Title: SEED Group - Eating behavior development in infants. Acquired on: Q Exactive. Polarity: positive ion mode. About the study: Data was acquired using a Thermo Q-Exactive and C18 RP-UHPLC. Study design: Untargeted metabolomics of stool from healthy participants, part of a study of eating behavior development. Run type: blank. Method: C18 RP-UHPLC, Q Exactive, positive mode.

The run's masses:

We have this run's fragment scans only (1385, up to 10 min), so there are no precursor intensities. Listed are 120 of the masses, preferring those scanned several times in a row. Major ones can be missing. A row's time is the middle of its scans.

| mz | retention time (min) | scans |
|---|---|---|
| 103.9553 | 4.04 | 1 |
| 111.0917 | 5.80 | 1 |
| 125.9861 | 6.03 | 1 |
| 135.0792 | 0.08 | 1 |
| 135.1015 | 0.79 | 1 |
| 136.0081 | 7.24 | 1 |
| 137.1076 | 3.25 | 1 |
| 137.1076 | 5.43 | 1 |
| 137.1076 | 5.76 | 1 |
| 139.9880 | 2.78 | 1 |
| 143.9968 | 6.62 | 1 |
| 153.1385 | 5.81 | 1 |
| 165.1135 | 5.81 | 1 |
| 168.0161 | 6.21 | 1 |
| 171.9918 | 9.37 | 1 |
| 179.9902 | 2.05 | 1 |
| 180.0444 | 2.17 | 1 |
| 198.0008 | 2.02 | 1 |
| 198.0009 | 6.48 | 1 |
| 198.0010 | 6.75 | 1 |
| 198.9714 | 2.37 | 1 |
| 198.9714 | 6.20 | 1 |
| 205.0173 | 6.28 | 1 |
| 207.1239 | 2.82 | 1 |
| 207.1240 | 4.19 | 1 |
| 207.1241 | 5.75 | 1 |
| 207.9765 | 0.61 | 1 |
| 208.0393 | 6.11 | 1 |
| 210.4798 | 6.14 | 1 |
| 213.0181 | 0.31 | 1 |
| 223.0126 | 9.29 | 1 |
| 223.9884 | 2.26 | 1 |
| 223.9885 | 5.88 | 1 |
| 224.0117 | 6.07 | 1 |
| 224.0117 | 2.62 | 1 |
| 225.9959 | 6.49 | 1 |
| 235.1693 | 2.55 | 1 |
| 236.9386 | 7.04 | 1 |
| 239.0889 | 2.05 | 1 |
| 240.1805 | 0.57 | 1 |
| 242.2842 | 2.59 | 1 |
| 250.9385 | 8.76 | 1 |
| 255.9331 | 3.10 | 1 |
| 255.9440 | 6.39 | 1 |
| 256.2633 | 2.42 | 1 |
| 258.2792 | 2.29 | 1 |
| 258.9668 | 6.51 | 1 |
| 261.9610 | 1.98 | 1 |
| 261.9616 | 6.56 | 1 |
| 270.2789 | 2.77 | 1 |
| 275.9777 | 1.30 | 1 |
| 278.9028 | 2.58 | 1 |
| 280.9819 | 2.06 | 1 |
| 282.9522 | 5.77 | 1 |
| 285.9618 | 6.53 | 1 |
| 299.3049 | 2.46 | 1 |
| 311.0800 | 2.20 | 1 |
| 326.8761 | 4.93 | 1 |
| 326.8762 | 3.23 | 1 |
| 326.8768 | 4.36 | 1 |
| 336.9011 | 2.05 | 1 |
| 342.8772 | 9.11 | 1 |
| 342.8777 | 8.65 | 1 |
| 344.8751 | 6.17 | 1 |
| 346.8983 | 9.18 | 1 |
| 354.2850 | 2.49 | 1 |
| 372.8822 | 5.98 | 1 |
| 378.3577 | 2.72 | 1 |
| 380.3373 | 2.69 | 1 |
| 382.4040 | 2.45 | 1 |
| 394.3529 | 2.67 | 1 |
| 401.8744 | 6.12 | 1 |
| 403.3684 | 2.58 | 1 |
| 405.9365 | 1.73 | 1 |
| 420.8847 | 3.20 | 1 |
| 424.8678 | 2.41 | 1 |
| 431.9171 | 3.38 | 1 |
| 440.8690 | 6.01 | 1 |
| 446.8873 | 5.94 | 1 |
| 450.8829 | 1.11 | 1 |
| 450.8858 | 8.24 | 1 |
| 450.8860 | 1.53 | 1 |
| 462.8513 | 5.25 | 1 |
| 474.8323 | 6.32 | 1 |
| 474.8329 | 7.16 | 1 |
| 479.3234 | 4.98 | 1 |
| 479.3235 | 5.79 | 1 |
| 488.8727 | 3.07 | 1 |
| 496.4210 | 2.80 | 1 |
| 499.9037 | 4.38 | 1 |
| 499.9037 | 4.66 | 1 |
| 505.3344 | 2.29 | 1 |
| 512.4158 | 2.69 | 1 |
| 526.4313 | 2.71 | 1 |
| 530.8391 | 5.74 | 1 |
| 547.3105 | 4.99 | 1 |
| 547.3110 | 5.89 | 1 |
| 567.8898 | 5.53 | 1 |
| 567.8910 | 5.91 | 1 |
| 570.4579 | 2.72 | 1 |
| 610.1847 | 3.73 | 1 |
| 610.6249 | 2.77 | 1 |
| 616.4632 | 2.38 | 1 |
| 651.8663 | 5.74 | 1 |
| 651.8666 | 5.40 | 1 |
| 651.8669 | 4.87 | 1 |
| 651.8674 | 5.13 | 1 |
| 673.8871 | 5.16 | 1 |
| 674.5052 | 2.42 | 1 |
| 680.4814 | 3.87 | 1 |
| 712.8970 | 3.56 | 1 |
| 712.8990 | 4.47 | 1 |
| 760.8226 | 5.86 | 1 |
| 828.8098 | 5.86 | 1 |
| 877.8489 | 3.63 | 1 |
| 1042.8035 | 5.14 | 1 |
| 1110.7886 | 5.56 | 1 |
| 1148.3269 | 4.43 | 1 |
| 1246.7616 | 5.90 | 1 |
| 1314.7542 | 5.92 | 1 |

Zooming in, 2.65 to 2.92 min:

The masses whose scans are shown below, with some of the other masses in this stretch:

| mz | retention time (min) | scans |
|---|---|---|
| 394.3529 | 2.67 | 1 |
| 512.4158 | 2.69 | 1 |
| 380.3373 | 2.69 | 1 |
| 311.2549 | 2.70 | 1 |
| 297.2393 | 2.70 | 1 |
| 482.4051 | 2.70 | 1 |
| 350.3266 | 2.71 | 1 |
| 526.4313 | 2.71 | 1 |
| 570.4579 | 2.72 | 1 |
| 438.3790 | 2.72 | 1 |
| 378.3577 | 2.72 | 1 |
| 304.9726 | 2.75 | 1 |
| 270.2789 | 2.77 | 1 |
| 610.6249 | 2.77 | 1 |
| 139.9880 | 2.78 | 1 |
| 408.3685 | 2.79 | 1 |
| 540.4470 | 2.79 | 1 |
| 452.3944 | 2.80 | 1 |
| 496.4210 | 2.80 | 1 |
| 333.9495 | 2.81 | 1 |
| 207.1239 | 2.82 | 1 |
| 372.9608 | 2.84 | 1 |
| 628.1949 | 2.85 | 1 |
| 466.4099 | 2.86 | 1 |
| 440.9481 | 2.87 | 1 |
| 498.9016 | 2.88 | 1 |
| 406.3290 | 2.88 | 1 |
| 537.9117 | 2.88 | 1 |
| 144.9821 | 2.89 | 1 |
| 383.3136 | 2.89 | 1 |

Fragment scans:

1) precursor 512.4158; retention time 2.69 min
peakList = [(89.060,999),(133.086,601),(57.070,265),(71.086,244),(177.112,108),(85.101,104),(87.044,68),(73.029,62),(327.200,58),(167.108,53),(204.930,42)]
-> [M+NH4]+ of C26H54O8; a weak lead is Dodecylheptaglycol, CCCCCCCCCCCCOCCOCCOCCOCCOCCOCCOCCO or something close to it. (p = 0.52). Class: Organooxygen compounds.
Peaks:
  327.200: C14H31O8+
  177.112: C8H17O4+
  133.086: C6H13O3+
  89.060: C4H9O2+
  87.044: C4H7O2+
  85.101: C6H13+
  73.029: C3H5O2+
  71.086: C5H11+
  57.070: C4H9+

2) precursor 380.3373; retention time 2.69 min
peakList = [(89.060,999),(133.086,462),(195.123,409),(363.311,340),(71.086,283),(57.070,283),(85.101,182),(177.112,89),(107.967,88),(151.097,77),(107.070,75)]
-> Likely 3,6,9,12-Tetraoxatetracosan-1-ol, CCCCCCCCCCCCOCCOCCOCCOCCO or a close isomer (C20H42O5, [M+NH4]+). (p = 0.79). Class: Organooxygen compounds.
Peaks:
  363.311: C20H43O5+
  195.123: C8H19O5+
  151.097: C6H15O4+
  107.070: C4H11O3+
  85.101: C6H13+
  71.086: C5H11+
  57.070: C4H9+

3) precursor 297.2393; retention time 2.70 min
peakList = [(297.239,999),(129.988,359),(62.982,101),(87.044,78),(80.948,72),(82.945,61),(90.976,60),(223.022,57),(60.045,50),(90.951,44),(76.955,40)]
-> No annotation.

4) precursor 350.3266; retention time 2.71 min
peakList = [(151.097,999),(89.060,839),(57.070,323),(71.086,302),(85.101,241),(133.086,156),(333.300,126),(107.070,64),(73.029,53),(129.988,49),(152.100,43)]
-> [M+NH4]+ of C19H40O4; a weak lead is 2-[2-(2-tridecoxyethoxy)ethoxy]ethanol, CCCCCCCCCCCCCOCCOCCOCCO or something close to it. (p = 0.52). Class: Organooxygen compounds.
Chance of each structure for C19H40O4 [M+NH4]+:
  0.42 2-[2-(2-tridecoxyethoxy)ethoxy]ethanol, CCCCCCCCCCCCCOCCOCCOCCO
  0.07 2-[2-[2-(11-methyldodecoxy)ethoxy]ethoxy]ethanol, CC(C)CCCCCCCCCCOCCOCCOCCO
  0.51 not listed
Peaks:
  333.300: C19H41O4+
  151.097: C6H15O4+
  107.070: C4H11O3+
  85.101: C6H13+
  73.029: C3H5O2+
  71.086: C5H11+
  57.070: C4H9+

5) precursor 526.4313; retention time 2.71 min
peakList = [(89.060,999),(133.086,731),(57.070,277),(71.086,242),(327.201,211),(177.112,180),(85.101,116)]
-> [M+NH4]+ of C27H56O8; a weak lead is CCCCCCCCCCCCCOCCOCCOCCOCCOCCOCCOCCO or something close to it. (p = 0.53). Class: Organooxygen compounds.
Chance of each structure for C27H56O8 [M+NH4]+:
  0.41 CCCCCCCCCCCCCOCCOCCOCCOCCOCCOCCOCCO
  0.04 CC(C)CCCCCCCCCCOCCOCCOCCOCCOCCOCCOCCO
  0.55 not listed
Peaks:
  327.201: C14H31O8+
  85.101: C6H13+
  71.086: C5H11+
  57.070: C4H9+

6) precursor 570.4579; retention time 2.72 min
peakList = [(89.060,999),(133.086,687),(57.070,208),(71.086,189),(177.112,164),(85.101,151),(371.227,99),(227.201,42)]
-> [M+NH4]+ of C29H60O9; a weak lead is CCCCCCCCCCCCCOCCOCCOCCOCCOCCOCCOCCOCCO or something close to it. (p = 0.53). Class: Organooxygen compounds.
Chance of each structure for C29H60O9 [M+NH4]+:
  0.45 CCCCCCCCCCCCCOCCOCCOCCOCCOCCOCCOCCOCCO
  0.05 CC(C)CCCCCCCCCCOCCOCCOCCOCCOCCOCCOCCOCCO
  0.04 CCCCCCCCCCCC(C)OCCOCCOCCOCCOCCOCCOCCOCCO
  0.46 not listed
Peaks:
  371.227: C16H35O9+
  227.201: C14H27O2+
  177.112: C8H17O4+
  133.086: C6H13O3+
  89.060: C4H9O2+
  85.101: C6H13+
  71.086: C5H11+
  57.070: C4H9+

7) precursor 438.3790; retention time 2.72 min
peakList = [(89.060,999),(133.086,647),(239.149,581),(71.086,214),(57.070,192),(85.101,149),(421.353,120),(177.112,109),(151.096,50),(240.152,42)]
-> C23H52NO6+; most likely C23H48O6 as [M+NH4]+. No structure assigned. (p = 0.89). Class: Organooxygen compounds.
Chance of each structure for C23H48O6 [M+NH4]+:
  0.13 2-[2-[2-[2-(2-tridecoxyethoxy)ethoxy]ethoxy]ethoxy]ethanol, CCCCCCCCCCCCCOCCOCCOCCOCCOCCO
  0.08 CCCCCCCCCCCC(C)OCCOCCOCCOCCOCCO (in silico)
  0.03 CCCCCCCC(CCCCC)OCCOCCOCCOCCOCCO
  0.76 not listed
Peaks:
  421.353: C23H49O6+
  239.149: C10H23O6+
  151.096: C6H15O4+
  85.101: C6H13+
  71.086: C5H11+
  57.070: C4H9+

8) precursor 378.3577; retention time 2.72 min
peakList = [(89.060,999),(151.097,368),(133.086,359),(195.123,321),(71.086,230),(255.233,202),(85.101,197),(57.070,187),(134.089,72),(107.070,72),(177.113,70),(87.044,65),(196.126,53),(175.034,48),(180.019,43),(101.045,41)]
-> C21H48NO4+; most likely C21H44O4 as [M+NH4]+. No structure assigned. (p = 0.72).
Chance of each structure for C21H44O4 [M+NH4]+:
  0.55 2-[2-(2-pentadecoxyethoxy)ethoxy]ethanol, CCCCCCCCCCCCCCCOCCOCCOCCO
  0.45 not listed
Peaks:
  151.097: C6H15O4+
  107.070: C4H11O3+
  87.044: C4H7O2+
  85.101: C6H13+
  71.086: C5H11+
  57.070: C4H9+

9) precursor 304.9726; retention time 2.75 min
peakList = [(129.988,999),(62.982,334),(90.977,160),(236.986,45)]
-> Likely inorganic or metal-containing ion. (p = 0.80)

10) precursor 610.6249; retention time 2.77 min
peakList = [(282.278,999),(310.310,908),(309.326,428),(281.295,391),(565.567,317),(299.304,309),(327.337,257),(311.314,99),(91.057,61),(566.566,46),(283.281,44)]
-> Neutral losses: C2H7N to 565.567. Tentative formulas, best first: C38H80N3O2+ 0.67. Top candidate: [M+H]+ of C38H79N3O2. Under C38H80N3O2+: fragment formulas: 565.567 C36H73N2O2+, 327.337 C20H43N2O+, 310.310 C20H40NO+, 309.326 C20H41N2+, 299.304 C18H39N2O+, 282.278 C18H36NO+, 281.295 C18H37N2+.

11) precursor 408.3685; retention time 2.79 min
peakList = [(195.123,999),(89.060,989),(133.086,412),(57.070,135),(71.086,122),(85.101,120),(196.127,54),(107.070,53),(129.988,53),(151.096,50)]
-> [M+NH4]+ of C22H46O5; a weak lead is 2-[2-[2-(2-tetradecoxyethoxy)ethoxy]ethoxy]ethanol, CCCCCCCCCCCCCCOCCOCCOCCOCCO or something close to it. (p = 0.51). Class: Organooxygen compounds.
Chance of each structure for C22H46O5 [M+NH4]+:
  0.37 2-[2-[2-(2-tetradecoxyethoxy)ethoxy]ethoxy]ethanol, CCCCCCCCCCCCCCOCCOCCOCCOCCO
  0.63 not listed
Peaks:
  195.123: C8H19O5+
  151.096: C6H15O4+
  107.070: C4H11O3+
  85.101: C6H13+
  71.086: C5H11+
  57.070: C4H9+

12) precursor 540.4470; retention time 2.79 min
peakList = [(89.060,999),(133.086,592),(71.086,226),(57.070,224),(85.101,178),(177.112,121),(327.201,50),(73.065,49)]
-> [M+NH4]+ of C28H58O8; a weak lead is CCCCCCCCCCCCCCOCCOCCOCCOCCOCCOCCOCCO or something close to it. (p = 0.62). Class: Organooxygen compounds.
Peaks:
  327.201: C14H31O8+
  85.101: C6H13+
  73.065: C4H9O+
  71.086: C5H11+
  57.070: C4H9+

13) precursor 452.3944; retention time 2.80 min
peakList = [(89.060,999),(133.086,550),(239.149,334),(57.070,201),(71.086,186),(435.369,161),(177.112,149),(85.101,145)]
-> Likely CCCCCCCCCCCCCCOCCOCCOCCOCCOCCO or a close isomer (C24H50O6, [M+NH4]+). (p = 0.73). Class: Organooxygen compounds.
Peaks:
  435.369: C24H51O6+
  239.149: C10H23O6+
  85.101: C6H13+
  71.086: C5H11+
  57.070: C4H9+

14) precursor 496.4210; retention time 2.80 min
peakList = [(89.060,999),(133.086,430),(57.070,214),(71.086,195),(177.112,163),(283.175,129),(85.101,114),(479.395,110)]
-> [M+NH4]+ of C26H54O7; a weak lead is 3,6,9,12,15,18-Hexaoxadotriacontan-1-ol, CCCCCCCCCCCCCCOCCOCCOCCOCCOCCOCCO or something close to it. (p = 0.59). Class: Organooxygen compounds.
Peaks:
  479.395: C26H55O7+
  283.175: C12H27O7+
  85.101: C6H13+
  71.086: C5H11+
  57.070: C4H9+

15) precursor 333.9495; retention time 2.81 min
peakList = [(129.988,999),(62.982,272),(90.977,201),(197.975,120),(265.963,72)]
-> Likely inorganic or metal-containing ion. (p = 0.80)

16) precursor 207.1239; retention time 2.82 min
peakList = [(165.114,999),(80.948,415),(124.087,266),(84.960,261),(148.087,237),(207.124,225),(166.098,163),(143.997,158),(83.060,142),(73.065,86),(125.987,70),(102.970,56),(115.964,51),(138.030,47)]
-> C10H15N4O+; most likely C10H14N4O as [M+H]+. No structure assigned. (p = 0.76).
Peaks:
  207.124: precursor
  166.098: C8H12N3O+
  165.114: C8H13N4+
  148.087: C8H10N3+
  124.087: C6H10N3+
  83.060: C4H7N2+
  73.065: C4H9O+

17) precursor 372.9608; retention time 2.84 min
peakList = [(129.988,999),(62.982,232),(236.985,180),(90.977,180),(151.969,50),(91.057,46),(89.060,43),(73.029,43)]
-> Likely inorganic or metal-containing ion. (p = 0.80)

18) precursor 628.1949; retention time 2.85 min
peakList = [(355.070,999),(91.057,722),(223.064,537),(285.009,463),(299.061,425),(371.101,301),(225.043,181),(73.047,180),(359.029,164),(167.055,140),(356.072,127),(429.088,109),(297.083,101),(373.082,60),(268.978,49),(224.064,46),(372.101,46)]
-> Likely siloxane background ion. (p = 0.95)

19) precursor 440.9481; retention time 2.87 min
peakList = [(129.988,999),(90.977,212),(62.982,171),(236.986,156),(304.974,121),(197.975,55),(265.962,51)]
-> Likely inorganic or metal-containing ion. (p = 0.80)

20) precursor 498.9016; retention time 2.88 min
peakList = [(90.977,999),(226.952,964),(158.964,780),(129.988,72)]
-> Likely salt cluster ion. (p = 0.96)

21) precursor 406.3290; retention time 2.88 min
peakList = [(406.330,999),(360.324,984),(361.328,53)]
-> Ion formula probably C23H45NNaO3+. (p = 0.64).
Chance of each structure for C23H45NO3 [M+Na]+:
  0.10 11-(dodecanoylamino)undecanoic acid, CCCCCCCCCCCC(=O)NCCCCCCCCCCC(=O)O
  0.03 Serinolamide A, CCCCCCCCCCCCCC=CCCC(=O)N(C)C(CO)COC
  0.87 not listed
Peaks:
  406.330: precursor
  360.324: C22H43NNaO+

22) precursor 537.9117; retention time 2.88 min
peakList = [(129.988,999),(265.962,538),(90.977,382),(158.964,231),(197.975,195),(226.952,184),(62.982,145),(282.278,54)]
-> Likely inorganic or metal-containing ion. (p = 0.80)

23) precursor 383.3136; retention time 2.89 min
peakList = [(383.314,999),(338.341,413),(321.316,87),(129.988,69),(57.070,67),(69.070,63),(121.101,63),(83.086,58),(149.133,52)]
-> Ion formula probably C23H43O4+. Possibly formed in the source.

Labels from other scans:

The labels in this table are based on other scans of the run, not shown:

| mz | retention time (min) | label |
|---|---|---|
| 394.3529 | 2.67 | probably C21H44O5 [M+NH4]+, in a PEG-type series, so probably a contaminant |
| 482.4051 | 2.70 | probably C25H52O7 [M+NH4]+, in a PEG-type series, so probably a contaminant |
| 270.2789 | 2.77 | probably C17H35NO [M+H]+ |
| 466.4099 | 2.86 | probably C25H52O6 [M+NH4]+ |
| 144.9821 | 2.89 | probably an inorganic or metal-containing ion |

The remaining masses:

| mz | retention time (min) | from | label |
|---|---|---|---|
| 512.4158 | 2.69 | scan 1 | tentatively Dodecylheptaglycol or an isomer, C26H54O8 [M+NH4]+, usually a lab contaminant |
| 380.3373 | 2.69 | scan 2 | likely 3,6,9,12-Tetraoxatetracosan-1-ol or an isomer, C20H42O5 [M+NH4]+, usually a lab contaminant |
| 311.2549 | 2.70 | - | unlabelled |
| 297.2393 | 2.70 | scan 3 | unlabelled |
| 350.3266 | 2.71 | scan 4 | tentatively 2-[2-(2-tridecoxyethoxy)ethoxy]ethanol or an isomer, C19H40O4 [M+NH4]+, usually a lab contaminant |
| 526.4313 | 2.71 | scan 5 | tentatively CCCCCCCCCCCCCOCCOCCOCCOCCOCCOCCOCCO or an isomer, C27H56O8 [M+NH4]+, usually a lab contaminant |
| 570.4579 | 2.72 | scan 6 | tentatively CCCCCCCCCCCCCOCCOCCOCCOCCOCCOCCOCCOCCO or an isomer, C29H60O9 [M+NH4]+, usually a lab contaminant |
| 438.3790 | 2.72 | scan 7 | probably C23H48O6 [M+NH4]+, in a PEG-type series, so probably a contaminant |
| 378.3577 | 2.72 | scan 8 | probably C21H44O4 [M+NH4]+ |
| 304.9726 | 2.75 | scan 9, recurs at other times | probably an inorganic or metal-containing ion (perhaps background, or a peak's tail) |
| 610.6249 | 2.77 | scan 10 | unlabelled |
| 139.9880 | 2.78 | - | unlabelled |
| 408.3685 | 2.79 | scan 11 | tentatively 2-[2-[2-(2-tetradecoxyethoxy)ethoxy]ethoxy]ethanol or an isomer, C22H46O5 [M+NH4]+, usually a lab contaminant |
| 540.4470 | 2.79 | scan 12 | tentatively CCCCCCCCCCCCCCOCCOCCOCCOCCOCCOCCOCCO or an isomer, C28H58O8 [M+NH4]+, usually a lab contaminant |
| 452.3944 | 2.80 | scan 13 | likely CCCCCCCCCCCCCCOCCOCCOCCOCCOCCO or an isomer, C24H50O6 [M+NH4]+, usually a lab contaminant |
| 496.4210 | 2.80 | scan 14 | tentatively 3,6,9,12,15,18-Hexaoxadotriacontan-1-ol or an isomer, C26H54O7 [M+NH4]+, usually a lab contaminant |
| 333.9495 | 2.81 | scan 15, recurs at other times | probably an inorganic or metal-containing ion (perhaps background, or a peak's tail) |
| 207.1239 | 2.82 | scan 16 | probably C10H14N4O [M+H]+ |
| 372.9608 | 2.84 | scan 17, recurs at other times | probably an inorganic or metal-containing ion (perhaps background, or a peak's tail) |
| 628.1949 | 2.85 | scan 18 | probably a siloxane background ion |
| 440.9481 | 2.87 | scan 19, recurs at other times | probably an inorganic or metal-containing ion (perhaps background, or a peak's tail) |
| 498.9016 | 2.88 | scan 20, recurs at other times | probably a salt cluster ion (perhaps background, or a peak's tail) |
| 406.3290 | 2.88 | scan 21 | tentatively C23H45NNaO3+ |
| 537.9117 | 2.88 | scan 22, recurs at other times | probably an inorganic or metal-containing ion (perhaps background, or a peak's tail) |
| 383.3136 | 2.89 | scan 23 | tentatively C23H43O4+ |